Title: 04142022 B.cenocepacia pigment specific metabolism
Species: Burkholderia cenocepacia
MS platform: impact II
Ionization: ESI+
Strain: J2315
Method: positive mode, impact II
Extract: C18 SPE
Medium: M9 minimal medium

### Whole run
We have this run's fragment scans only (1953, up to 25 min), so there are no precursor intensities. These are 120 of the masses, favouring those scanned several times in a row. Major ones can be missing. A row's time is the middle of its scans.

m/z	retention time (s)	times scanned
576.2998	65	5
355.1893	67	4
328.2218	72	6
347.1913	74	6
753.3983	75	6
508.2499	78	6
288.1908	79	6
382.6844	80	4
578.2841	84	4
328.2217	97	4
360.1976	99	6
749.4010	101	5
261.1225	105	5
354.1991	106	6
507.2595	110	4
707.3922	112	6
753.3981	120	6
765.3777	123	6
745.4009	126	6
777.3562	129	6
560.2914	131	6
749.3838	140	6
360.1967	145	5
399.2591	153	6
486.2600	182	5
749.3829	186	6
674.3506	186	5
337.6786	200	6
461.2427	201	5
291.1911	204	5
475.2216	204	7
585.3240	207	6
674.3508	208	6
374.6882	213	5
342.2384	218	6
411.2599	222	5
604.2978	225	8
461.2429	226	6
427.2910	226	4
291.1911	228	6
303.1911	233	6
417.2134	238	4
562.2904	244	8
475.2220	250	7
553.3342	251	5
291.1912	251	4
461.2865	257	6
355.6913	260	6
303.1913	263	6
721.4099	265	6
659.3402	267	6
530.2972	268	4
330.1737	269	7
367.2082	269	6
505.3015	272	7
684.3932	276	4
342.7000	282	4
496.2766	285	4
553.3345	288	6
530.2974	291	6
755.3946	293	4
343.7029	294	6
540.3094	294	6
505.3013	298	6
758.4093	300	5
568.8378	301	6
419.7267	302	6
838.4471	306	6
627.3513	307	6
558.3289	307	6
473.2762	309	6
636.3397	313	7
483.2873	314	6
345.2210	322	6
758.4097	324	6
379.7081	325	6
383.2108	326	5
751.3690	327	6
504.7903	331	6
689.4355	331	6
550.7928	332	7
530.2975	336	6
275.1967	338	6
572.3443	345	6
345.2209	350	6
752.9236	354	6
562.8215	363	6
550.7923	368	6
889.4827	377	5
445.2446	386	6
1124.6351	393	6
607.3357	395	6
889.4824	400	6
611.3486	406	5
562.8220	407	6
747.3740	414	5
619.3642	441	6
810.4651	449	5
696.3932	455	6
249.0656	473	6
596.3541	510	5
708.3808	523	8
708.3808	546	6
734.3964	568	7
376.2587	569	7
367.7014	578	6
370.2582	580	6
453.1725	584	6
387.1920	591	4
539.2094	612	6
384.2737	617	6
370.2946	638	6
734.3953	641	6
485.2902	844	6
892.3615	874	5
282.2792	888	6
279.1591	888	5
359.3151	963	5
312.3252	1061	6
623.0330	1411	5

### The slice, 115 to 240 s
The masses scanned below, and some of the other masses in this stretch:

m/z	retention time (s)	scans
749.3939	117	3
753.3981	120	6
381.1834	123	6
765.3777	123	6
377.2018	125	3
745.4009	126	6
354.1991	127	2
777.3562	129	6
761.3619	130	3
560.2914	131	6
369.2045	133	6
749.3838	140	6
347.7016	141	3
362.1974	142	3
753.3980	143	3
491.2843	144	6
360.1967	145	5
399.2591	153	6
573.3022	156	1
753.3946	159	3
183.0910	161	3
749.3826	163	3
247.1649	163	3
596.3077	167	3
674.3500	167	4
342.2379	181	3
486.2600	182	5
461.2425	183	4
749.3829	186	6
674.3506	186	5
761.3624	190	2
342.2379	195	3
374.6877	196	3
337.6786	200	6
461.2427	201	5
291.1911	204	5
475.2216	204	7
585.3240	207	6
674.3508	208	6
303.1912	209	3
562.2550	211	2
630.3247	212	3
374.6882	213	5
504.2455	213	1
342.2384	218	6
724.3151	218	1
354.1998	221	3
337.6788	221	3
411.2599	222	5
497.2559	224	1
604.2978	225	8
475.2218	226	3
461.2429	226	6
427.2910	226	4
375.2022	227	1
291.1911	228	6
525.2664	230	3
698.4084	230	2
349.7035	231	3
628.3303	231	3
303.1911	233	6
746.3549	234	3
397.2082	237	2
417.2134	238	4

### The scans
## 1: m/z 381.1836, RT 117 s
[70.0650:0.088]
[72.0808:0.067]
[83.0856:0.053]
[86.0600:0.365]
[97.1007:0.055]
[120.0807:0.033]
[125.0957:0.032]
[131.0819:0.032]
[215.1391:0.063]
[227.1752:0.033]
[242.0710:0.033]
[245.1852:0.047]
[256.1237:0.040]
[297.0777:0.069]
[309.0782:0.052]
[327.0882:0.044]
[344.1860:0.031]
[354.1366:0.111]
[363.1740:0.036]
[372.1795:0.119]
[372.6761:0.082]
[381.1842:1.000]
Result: Low-mass fragments fit 131.0819 C5H11N2O2+, 120.0807 C8H10N+, 97.1007 C7H13+, 86.0600 C4H8NO+, 83.0856 C6H11+, 72.0808 C4H10N+, 70.0650 C4H8N+. Possible markers: 70.0650 (proline immonium). No formula scored well. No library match.

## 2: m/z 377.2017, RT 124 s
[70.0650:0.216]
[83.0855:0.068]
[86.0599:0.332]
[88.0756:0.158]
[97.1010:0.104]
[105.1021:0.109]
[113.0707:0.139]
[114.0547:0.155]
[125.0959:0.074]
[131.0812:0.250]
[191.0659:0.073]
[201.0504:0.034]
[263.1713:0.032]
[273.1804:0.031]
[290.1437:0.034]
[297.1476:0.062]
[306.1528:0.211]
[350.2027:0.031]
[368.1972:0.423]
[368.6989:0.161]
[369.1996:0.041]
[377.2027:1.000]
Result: Low-mass fragments fit 131.0812 C5H11N2O2+, 114.0547 C5H8NO2+, 113.0707 C5H9N2O+, 105.1021 C4H13N2O+, 97.1010 C7H13+, 88.0756 C4H10NO+, 86.0599 C4H8NO+, 83.0855 C6H11+, 70.0650 C4H8N+. Possible markers: 70.0650 (proline immonium). No formula scored well. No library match.

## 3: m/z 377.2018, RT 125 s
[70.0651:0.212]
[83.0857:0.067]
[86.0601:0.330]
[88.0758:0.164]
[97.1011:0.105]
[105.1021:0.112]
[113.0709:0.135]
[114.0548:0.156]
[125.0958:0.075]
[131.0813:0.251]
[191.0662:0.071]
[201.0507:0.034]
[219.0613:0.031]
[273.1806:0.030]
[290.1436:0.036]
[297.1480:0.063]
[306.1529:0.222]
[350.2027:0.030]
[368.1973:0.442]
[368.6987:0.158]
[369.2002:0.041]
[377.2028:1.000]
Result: Low-mass fragments fit 131.0813 C5H11N2O2+, 114.0548 C5H8NO2+, 113.0709 C5H9N2O+, 105.1021 C4H13N2O+, 97.1011 C7H13+, 88.0758 C4H10NO+, 86.0601 C4H8NO+, 83.0857 C6H11+, 70.0651 C4H8N+. Possible markers: 70.0651 (proline immonium). No formula scored well. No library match.

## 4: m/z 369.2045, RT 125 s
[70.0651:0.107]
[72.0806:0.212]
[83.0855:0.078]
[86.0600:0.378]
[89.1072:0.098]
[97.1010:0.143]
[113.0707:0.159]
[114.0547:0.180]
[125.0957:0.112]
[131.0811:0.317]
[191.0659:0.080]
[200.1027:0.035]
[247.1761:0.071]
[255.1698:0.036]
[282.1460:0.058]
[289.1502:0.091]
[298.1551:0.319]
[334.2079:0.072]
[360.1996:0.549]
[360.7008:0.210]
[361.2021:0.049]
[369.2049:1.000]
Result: Low-mass fragments fit 131.0811 C5H11N2O2+, 114.0547 C5H8NO2+, 113.0707 C5H9N2O+, 97.1010 C7H13+, 89.1072 C4H13N2+, 86.0600 C4H8NO+, 83.0855 C6H11+, 72.0806 C4H10N+, 70.0651 C4H8N+. Possible markers: 70.0651 (proline immonium). No formula scored well. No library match.

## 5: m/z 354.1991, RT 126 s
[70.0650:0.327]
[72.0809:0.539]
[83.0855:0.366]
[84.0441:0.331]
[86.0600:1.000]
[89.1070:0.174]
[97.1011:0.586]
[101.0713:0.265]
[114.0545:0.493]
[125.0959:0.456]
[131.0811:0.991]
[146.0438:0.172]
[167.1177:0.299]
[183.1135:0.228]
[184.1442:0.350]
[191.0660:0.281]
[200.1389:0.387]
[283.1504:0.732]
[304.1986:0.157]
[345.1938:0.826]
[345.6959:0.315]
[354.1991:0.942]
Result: Low-mass fragments fit 131.0811 C5H11N2O2+, 114.0545 C5H8NO2+, 101.0713 C4H9N2O+, 97.1011 C7H13+, 89.1070 C4H13N2+, 86.0600 C4H8NO+, 84.0441 C4H6NO+, 83.0855 C6H11+, 72.0809 C4H10N+, 70.0650 C4H8N+. Possible markers: 84.0441 (glutamate or glutamine fragment), 70.0650 (proline immonium). No formula scored well. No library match.

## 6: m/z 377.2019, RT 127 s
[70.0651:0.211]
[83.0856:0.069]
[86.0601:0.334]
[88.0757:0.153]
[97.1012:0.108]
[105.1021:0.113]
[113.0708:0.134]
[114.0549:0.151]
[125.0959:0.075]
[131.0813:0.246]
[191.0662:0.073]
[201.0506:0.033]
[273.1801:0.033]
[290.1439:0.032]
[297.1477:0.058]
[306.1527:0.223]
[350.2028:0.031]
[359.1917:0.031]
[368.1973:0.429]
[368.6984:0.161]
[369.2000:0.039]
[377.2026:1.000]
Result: Low-mass fragments fit 131.0813 C5H11N2O2+, 114.0549 C5H8NO2+, 113.0708 C5H9N2O+, 105.1021 C4H13N2O+, 97.1012 C7H13+, 88.0757 C4H10NO+, 86.0601 C4H8NO+, 83.0856 C6H11+, 70.0651 C4H8N+. Possible markers: 70.0651 (proline immonium). No formula scored well. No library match.

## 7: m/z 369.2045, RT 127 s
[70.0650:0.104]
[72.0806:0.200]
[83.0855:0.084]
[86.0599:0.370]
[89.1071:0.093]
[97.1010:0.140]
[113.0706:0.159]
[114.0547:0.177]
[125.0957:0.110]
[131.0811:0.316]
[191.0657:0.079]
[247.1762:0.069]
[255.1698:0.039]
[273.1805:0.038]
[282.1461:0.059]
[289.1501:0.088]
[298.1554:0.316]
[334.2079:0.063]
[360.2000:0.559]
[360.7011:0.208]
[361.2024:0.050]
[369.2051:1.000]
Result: Low-mass fragments fit 131.0811 C5H11N2O2+, 114.0547 C5H8NO2+, 113.0706 C5H9N2O+, 97.1010 C7H13+, 89.1071 C4H13N2+, 86.0599 C4H8NO+, 83.0855 C6H11+, 72.0806 C4H10N+, 70.0650 C4H8N+. Possible markers: 70.0650 (proline immonium). No formula scored well. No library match.

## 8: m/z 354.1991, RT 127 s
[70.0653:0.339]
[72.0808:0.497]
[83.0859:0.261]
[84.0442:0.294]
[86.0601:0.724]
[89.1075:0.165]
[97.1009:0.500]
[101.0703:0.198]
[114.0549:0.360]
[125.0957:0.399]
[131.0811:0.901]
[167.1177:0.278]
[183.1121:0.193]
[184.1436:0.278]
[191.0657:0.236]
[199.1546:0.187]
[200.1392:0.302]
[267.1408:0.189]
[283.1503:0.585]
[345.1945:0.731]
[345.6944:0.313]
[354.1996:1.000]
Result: Low-mass fragments fit 131.0811 C5H11N2O2+, 114.0549 C5H8NO2+, 101.0703 C4H9N2O+, 97.1009 C7H13+, 89.1075 C4H13N2+, 86.0601 C4H8NO+, 84.0442 C4H6NO+, 83.0859 C6H11+, 72.0808 C4H10N+, 70.0653 C4H8N+. Possible markers: 84.0442 (glutamate or glutamine fragment), 70.0653 (proline immonium). No formula scored well. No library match.

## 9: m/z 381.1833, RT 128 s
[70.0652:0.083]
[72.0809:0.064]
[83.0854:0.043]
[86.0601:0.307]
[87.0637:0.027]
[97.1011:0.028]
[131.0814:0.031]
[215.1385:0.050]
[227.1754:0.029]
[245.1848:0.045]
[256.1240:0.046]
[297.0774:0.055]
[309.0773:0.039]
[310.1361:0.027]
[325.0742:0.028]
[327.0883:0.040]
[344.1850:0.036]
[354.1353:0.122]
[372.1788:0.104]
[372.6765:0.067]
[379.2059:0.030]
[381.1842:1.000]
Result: Low-mass fragments fit 131.0814 C5H11N2O2+, 97.1011 C7H13+, 86.0601 C4H8NO+, 83.0854 C6H11+, 72.0809 C4H10N+, 70.0652 C4H8N+. Possible markers: 70.0652 (proline immonium). No formula scored well. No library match.

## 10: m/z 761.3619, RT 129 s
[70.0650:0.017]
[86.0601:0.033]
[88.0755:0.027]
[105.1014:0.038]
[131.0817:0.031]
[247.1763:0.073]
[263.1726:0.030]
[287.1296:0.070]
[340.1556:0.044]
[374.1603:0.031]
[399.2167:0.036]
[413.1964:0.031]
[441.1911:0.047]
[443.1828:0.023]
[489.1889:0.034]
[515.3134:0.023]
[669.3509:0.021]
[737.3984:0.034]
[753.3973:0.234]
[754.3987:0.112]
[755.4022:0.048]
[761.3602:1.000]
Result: Low-mass fragments fit 131.0817 C5H11N2O2+, 88.0755 C4H10NO+, 86.0601 C4H8NO+, 70.0650 C4H8N+. No formula scored well. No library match.

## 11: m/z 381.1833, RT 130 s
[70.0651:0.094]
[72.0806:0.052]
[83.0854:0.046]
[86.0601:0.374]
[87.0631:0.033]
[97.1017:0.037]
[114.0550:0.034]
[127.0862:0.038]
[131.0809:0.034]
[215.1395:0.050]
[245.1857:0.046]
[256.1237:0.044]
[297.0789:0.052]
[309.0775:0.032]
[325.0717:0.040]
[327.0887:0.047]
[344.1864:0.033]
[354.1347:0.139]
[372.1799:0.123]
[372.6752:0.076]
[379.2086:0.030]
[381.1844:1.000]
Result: Low-mass fragments fit 131.0809 C5H11N2O2+, 114.0550 C5H8NO2+, 97.1017 C7H13+, 86.0601 C4H8NO+, 83.0854 C6H11+, 72.0806 C4H10N+, 70.0651 C4H8N+. Possible markers: 70.0651 (proline immonium). No formula scored well. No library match.

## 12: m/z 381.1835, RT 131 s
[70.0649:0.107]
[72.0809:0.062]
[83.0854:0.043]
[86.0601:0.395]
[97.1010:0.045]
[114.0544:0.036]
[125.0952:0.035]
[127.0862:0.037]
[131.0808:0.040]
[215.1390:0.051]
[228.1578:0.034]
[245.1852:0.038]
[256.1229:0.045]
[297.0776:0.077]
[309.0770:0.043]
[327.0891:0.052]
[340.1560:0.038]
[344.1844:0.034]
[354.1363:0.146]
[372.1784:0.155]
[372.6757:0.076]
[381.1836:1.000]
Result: Low-mass fragments fit 131.0808 C5H11N2O2+, 114.0544 C5H8NO2+, 97.1010 C7H13+, 86.0601 C4H8NO+, 83.0854 C6H11+, 72.0809 C4H10N+, 70.0649 C4H8N+. Possible markers: 70.0649 (proline immonium). No formula scored well. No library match.

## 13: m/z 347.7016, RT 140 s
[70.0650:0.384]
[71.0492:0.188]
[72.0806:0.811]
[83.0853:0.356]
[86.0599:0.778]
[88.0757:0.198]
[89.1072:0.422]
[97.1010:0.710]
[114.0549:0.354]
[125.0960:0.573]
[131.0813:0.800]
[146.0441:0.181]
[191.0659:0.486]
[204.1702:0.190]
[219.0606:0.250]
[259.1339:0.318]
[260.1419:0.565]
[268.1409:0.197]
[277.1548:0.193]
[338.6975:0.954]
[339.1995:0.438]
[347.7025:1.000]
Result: Low-mass fragments fit 131.0813 C5H11N2O2+, 125.0960 C8H13O+, 114.0549 C5H8NO2+, 97.1010 C7H13+, 89.1072 C4H13N2+, 88.0757 C4H10NO+, 86.0599 C4H8NO+, 83.0853 C6H11+, 72.0806 C4H10N+, 71.0492 C4H7O+, 70.0650 C4H8N+. Possible markers: 70.0650 (proline immonium). No formula scored well. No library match.

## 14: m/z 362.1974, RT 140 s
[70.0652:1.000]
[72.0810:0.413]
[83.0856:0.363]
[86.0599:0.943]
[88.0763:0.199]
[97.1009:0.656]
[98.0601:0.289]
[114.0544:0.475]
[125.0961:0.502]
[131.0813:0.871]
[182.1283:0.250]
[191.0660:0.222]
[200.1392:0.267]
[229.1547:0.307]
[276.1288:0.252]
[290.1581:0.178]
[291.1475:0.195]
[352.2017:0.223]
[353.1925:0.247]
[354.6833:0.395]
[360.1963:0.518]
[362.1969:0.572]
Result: Low-mass fragments fit 131.0813 C5H11N2O2+, 125.0961 C8H13O+, 114.0544 C5H8NO2+, 98.0601 C5H8NO+, 97.1009 C7H13+, 88.0763 C4H10NO+, 86.0599 C4H8NO+, 83.0856 C6H11+, 72.0810 C4H10N+, 70.0652 C4H8N+. Possible markers: 70.0652 (proline immonium). No formula scored well. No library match.

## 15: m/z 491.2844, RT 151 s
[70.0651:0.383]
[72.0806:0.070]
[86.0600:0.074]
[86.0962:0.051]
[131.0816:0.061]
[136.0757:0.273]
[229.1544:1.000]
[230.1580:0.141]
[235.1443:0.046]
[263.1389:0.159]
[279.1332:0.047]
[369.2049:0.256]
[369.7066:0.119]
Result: Ion C25H39N4O6+, likely [M+H]+ of C25H38N4O6; structure open. This scan alone may not settle the call.
Peaks:
  70.0651 = C4H8N+
  72.0806 = C4H10N+
  86.0600 = C4H8NO+
  86.0962 = C5H12N+
  131.0816 = C5H11N2O2+
  136.0757 = C8H10NO+
  229.1544 = C11H21N2O3+
  235.1443 = C13H19N2O2+
  263.1389 = C14H19N2O3+
  279.1332 = C14H19N2O4+
Chance of each structure for C25H38N4O6 [M+H]+:
  0.27 tyrosyl-l-valyl-l-prolyl-l-leucine, CC(C)CC(NC(=O)C1CCCN1C(=O)C(NC(=O)C(N)Cc1ccc(O)cc1)C(C)C)C(=O)O
  0.03 CCC(C)C(NC(=O)C1CCCN1C(=O)C(NC(=O)C(N)Cc1ccc(O)cc1)C(C)C)C(=O)O (in silico)
  0.70 not listed

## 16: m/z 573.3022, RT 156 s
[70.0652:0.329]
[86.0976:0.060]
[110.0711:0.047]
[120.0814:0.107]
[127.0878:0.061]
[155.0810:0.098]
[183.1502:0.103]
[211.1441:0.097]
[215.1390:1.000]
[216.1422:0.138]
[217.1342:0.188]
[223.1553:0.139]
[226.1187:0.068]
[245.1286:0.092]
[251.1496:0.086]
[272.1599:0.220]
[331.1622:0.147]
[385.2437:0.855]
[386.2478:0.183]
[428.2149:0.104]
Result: Low-mass fragments fit 120.0814 C8H10N+, 70.0652 C4H8N+. Possible markers: 70.0652 (proline immonium). No formula scored well. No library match.

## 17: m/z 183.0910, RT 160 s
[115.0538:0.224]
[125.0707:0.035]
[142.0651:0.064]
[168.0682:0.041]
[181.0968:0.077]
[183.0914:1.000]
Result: Tentatively Harman, Cc1nccc2c1[nH]c1ccccc12 (C12H10N2, [M+H]+).
Peaks:
  115.0538 = C9H7+ loss of C3H4N2
  142.0651 = C10H8N+ loss of C2H3N
  168.0682 = C11H8N2+•
  183.0914 = C12H11N2+ precursor
Chance of each structure for C12H10N2 [M+H]+:
  0.68 Harman, Cc1nccc2c1[nH]c1ccccc12
  0.32 not listed

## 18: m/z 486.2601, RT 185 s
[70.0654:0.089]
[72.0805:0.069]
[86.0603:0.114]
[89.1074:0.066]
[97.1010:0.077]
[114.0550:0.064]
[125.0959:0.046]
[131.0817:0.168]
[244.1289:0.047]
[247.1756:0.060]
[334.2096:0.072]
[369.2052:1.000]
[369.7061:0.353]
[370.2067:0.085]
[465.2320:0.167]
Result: Low-mass fragments fit 131.0817 C5H11N2O2+, 114.0550 C5H8NO2+, 97.1010 C7H13+, 89.1074 C4H13N2+, 86.0603 C4H8NO+, 72.0805 C4H10N+, 70.0654 C4H8N+. No formula scored well. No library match.

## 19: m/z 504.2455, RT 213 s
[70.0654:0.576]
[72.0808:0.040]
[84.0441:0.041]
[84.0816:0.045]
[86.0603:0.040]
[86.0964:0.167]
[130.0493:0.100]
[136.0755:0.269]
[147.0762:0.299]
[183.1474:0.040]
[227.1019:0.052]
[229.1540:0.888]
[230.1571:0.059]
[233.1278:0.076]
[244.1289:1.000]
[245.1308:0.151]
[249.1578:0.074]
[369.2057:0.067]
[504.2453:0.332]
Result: Ion C24H34N5O7+, likely [M+H]+ of C24H33N5O7; structure open.
Peaks:
  70.0654 = C4H8N+
  72.0808 = C4H10N+
  84.0441 = C4H6NO+
  84.0816 = C5H10N+
  86.0603 = C4H8NO+
  86.0964 = C5H12N+
  130.0493 = C5H8NO3+
  136.0755 = C8H10NO+
  147.0762 = C5H11N2O3+
  227.1019 = C10H15N2O4+
  229.1540 = C11H21N2O3+
  233.1278 = C13H17N2O2+
  244.1289 = C10H18N3O4+
  504.2453 = C24H34N5O7+ precursor
Chance of each structure for C24H33N5O7 [M+H]+:
  0.16 NC(=O)CCC(NC(=O)C1CCCN1C(=O)C(Cc1ccc(O)cc1)NC(=O)C1CCCN1)C(=O)O (in silico)
  0.04 NC(=O)CCC(NC(=O)C1CCCN1C(=O)C1CCCN1C(=O)C(N)Cc1ccc(O)cc1)C(=O)O (in silico)
  0.80 not listed

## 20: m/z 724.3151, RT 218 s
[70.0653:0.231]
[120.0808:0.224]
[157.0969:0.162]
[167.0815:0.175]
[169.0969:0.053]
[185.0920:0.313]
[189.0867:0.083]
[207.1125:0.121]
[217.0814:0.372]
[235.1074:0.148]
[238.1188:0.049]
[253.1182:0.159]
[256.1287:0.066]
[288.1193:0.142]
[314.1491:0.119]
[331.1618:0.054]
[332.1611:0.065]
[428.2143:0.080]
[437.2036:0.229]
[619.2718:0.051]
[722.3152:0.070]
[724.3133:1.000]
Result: Ion C31H46N7O13+, likely [M+H]+ of C31H45N7O13; structure open.
Peaks:
  70.0653 = C4H8N+
  120.0808 = C8H10N+
  157.0969 = C7H13N2O2+
  167.0815 = C8H11N2O2+
  169.0969 = C8H13N2O2+
  185.0920 = C8H13N2O3+
  189.0867 = C7H13N2O4+
  207.1125 = C11H15N2O2+
  217.0814 = C8H13N2O5+
  235.1074 = C12H15N2O3+
  238.1188 = C11H16N3O3+
  253.1182 = C12H17N2O4+
  256.1287 = C11H18N3O4+
  314.1491 = C17H20N3O3+
  331.1618 = C13H23N4O6+
  619.2718 = C28H39N6O10+
  724.3133 = C31H46N7O13+ precursor
Chance of each structure for C31H45N7O13 [M+H]+:
  0.20 CC(NC(=O)C(CC(=O)O)NC(=O)C(N)C(C)O)C(=O)N1CCCC1C(=O)NC(CO)C(=O)NC(Cc1ccccc1)C(=O)NC(CO)C(=O)O (in silico)
  0.80 not listed

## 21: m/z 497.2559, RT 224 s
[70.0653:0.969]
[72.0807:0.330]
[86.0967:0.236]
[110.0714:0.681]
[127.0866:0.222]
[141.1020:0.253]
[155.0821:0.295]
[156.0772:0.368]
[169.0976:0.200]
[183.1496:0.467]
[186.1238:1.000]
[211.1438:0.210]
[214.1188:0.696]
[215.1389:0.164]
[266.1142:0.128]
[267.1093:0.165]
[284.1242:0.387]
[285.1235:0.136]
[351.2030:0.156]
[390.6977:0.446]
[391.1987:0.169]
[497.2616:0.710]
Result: Low-mass fragments fit 127.0866 C6H11N2O+, 110.0714 C5H8N3+, 86.0967 C5H12N+, 72.0807 C4H10N+, 70.0653 C4H8N+. Possible markers: 110.0714 (histidine immonium), 86.0967 (leucine or isoleucine immonium), 70.0653 (proline immonium). No formula scored well. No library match.

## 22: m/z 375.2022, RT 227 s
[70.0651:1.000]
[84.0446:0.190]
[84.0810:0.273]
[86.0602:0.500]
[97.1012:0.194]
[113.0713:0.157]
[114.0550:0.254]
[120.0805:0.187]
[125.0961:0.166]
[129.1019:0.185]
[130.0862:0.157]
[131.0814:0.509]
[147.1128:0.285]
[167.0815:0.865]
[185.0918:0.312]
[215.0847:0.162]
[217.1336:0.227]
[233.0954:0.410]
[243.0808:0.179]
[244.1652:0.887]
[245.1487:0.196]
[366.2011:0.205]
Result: Low-mass fragments fit 147.1128 C6H15N2O2+, 131.0814 C5H11N2O2+, 130.0862 C6H12NO2+, 125.0961 C8H13O+, 120.0805 C8H10N+, 114.0550 C5H8NO2+, 113.0713 C5H9N2O+, 97.1012 C7H13+, 86.0602 C4H8NO+, 84.0810 C5H10N+, 84.0446 C4H6NO+, 70.0651 C4H8N+. Possible markers: 120.0805 (phenylalanine immonium), 84.0810 (lysine or pipecolate immonium), 84.0446 (glutamate or glutamine fragment). Formula candidates: C19H27N4O4+, score 0.29. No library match.

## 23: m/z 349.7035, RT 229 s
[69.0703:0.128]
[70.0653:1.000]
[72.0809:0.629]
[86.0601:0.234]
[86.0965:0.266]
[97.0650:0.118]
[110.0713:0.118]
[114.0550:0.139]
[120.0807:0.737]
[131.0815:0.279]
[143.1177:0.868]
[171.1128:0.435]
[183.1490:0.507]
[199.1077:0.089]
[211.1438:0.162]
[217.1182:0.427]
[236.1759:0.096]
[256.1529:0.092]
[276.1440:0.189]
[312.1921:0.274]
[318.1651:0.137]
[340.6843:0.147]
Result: Low-mass fragments fit 131.0815 C5H11N2O2+, 120.0807 C8H10N+, 114.0550 C5H8NO2+, 110.0713 C5H8N3+, 97.0650 C6H9O+, 86.0965 C5H12N+, 86.0601 C4H8NO+, 72.0809 C4H10N+, 70.0653 C4H8N+, 69.0703 C5H9+. Possible markers: 120.0807 (phenylalanine immonium), 86.0965 (leucine or isoleucine immonium), 70.0653 (proline immonium). No formula scored well. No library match.

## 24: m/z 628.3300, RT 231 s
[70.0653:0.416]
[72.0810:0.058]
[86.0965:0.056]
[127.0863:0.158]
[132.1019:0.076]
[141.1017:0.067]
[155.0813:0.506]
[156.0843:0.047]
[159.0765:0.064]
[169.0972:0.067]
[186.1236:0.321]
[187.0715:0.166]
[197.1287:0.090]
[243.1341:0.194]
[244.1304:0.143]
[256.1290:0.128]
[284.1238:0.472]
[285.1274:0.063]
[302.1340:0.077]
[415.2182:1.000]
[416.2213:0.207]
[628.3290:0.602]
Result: Ion C27H46N7O10+, likely [M+H]+ of C27H45N7O10; structure open.
Peaks:
  70.0653 = C4H8N+
  72.0810 = C4H10N+
  86.0965 = C5H12N+
  127.0863 = C6H11N2O+
  132.1019 = C6H14NO2+
  141.1017 = C7H13N2O+
  155.0813 = C7H11N2O2+
  159.0765 = C6H11N2O3+
  169.0972 = C8H13N2O2+
  186.1236 = C8H16N3O2+
  187.0715 = C7H11N2O4+
  197.1287 = C10H17N2O2+
  256.1290 = C11H18N3O4+
  284.1238 = C12H18N3O5+
  302.1340 = C12H20N3O6+
  415.2182 = C18H31N4O7+
  628.3290 = C27H46N7O10+ precursor

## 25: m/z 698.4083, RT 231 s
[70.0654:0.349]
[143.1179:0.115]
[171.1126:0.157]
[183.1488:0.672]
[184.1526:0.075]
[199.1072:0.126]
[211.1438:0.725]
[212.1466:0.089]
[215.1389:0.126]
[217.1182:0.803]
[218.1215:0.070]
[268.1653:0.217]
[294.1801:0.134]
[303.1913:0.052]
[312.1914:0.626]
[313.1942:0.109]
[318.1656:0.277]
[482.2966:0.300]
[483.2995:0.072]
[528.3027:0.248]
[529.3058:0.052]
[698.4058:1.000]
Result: Ion C32H56N7O10+, likely [M+H]+ of C32H55N7O10; structure open.
Peaks:
  70.0654 = C4H8N+
  143.1179 = C7H15N2O+
  171.1126 = C8H15N2O2+
  183.1488 = C10H19N2O+
  199.1072 = C9H15N2O3+
  211.1438 = C11H19N2O2+
  215.1389 = C10H19N2O3+
  217.1182 = C9H17N2O4+
  268.1653 = C13H22N3O3+
  303.1913 = C14H27N2O5+
  312.1914 = C15H26N3O4+
  318.1656 = C13H24N3O6+
  528.3027 = C24H42N5O8+
  698.4058 = C32H56N7O10+ precursor

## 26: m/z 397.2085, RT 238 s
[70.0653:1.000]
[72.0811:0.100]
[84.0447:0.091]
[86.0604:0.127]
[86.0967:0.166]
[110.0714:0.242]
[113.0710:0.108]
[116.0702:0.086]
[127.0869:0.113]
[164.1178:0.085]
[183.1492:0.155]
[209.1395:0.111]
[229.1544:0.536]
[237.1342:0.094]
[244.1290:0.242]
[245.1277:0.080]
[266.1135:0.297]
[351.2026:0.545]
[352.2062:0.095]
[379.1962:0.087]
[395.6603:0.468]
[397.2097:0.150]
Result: Ion C18H29N4O6+, likely [M+H]+ of C18H28N4O6; structure open. Likely class: Polypeptides.
Peaks:
  70.0653 = C4H8N+
  72.0811 = C4H10N+
  84.0447 = C4H6NO+
  86.0604 = C4H8NO+
  86.0967 = C5H12N+
  110.0714 = C5H8N3+
  113.0710 = C5H9N2O+
  116.0702 = C5H10NO2+
  127.0869 = C6H11N2O+
  164.1178 = C9H14N3+
  183.1492 = C10H19N2O+
  209.1395 = C10H17N4O+
  229.1544 = C11H21N2O3+
  244.1290 = C10H18N3O4+
  245.1277 = C14H17N2O2+
  266.1135 = C12H16N3O4+
  351.2026 = C17H27N4O4+ loss of CH2O2
  379.1962 = C18H27N4O5+ loss of H2O
  397.2097 = C18H29N4O6+ precursor
Chance of each structure for C18H28N4O6 [M+H]+:
  0.15 CCC(C)C(NC(=O)C1CCCN1C(=O)CNC(=O)C1CCC(=O)N1)C(=O)O (in silico)
  0.03 CC(C)CC(NC(=O)C1CCCN1C(=O)CNC(=O)C1CCC(=O)N1)C(=O)O (in silico)
  0.82 not listed

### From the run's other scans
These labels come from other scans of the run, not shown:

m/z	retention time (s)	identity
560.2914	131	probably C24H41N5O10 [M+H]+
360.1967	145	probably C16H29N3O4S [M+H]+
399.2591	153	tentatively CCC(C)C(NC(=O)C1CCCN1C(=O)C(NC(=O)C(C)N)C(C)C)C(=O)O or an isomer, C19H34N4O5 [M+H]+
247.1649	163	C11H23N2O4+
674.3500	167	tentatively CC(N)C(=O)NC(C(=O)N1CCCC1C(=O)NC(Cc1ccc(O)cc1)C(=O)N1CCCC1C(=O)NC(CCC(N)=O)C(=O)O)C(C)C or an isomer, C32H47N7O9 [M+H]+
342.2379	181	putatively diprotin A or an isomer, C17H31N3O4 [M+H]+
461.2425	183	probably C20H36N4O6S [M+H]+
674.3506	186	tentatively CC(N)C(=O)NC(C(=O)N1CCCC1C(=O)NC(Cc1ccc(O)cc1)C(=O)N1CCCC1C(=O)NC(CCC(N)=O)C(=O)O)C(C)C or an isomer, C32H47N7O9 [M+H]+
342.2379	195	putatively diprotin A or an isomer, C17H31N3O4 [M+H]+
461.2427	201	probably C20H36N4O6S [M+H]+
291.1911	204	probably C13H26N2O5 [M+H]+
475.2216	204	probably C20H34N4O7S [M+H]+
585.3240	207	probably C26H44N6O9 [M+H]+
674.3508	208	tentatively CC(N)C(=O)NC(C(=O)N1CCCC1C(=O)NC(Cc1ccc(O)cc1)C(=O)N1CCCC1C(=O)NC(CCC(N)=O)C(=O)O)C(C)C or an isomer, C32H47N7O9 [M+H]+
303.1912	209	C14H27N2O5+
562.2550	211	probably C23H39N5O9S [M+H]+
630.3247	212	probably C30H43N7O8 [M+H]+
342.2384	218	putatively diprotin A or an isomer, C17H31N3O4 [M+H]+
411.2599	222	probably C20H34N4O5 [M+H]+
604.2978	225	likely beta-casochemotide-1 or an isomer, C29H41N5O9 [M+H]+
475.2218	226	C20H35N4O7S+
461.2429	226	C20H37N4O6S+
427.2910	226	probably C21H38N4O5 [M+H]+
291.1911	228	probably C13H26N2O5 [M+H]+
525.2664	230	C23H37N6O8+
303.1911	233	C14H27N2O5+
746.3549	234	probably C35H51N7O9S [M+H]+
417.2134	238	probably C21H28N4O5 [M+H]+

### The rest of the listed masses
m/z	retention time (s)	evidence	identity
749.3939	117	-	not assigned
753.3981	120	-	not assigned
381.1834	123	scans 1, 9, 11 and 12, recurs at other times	not assigned (perhaps background, or a peak's tail)
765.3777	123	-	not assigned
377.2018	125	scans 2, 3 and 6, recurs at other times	not assigned (perhaps background, or a peak's tail)
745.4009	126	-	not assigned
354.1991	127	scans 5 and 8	not assigned
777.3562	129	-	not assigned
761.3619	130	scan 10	not assigned
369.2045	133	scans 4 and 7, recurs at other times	not assigned (perhaps background, or a peak's tail)
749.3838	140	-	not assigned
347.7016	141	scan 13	not assigned
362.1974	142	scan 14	not assigned
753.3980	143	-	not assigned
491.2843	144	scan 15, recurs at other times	probably C25H38N4O6 [M+H]+ (perhaps background, or a peak's tail)
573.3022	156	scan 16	not assigned
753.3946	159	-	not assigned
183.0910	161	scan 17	tentatively Harman, C12H10N2 [M+H]+
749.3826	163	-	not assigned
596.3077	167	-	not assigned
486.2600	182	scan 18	not assigned
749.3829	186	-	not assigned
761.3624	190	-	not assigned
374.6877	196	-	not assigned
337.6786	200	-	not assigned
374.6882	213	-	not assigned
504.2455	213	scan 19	probably C24H33N5O7 [M+H]+
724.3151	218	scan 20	probably C31H45N7O13 [M+H]+
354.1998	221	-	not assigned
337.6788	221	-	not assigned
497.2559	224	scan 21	not assigned
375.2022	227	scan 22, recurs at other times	not assigned (perhaps background, or a peak's tail)
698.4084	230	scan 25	probably C32H55N7O10 [M+H]+
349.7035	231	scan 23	not assigned
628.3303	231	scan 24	probably C27H45N7O10 [M+H]+
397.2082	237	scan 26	probably C18H28N4O6 [M+H]+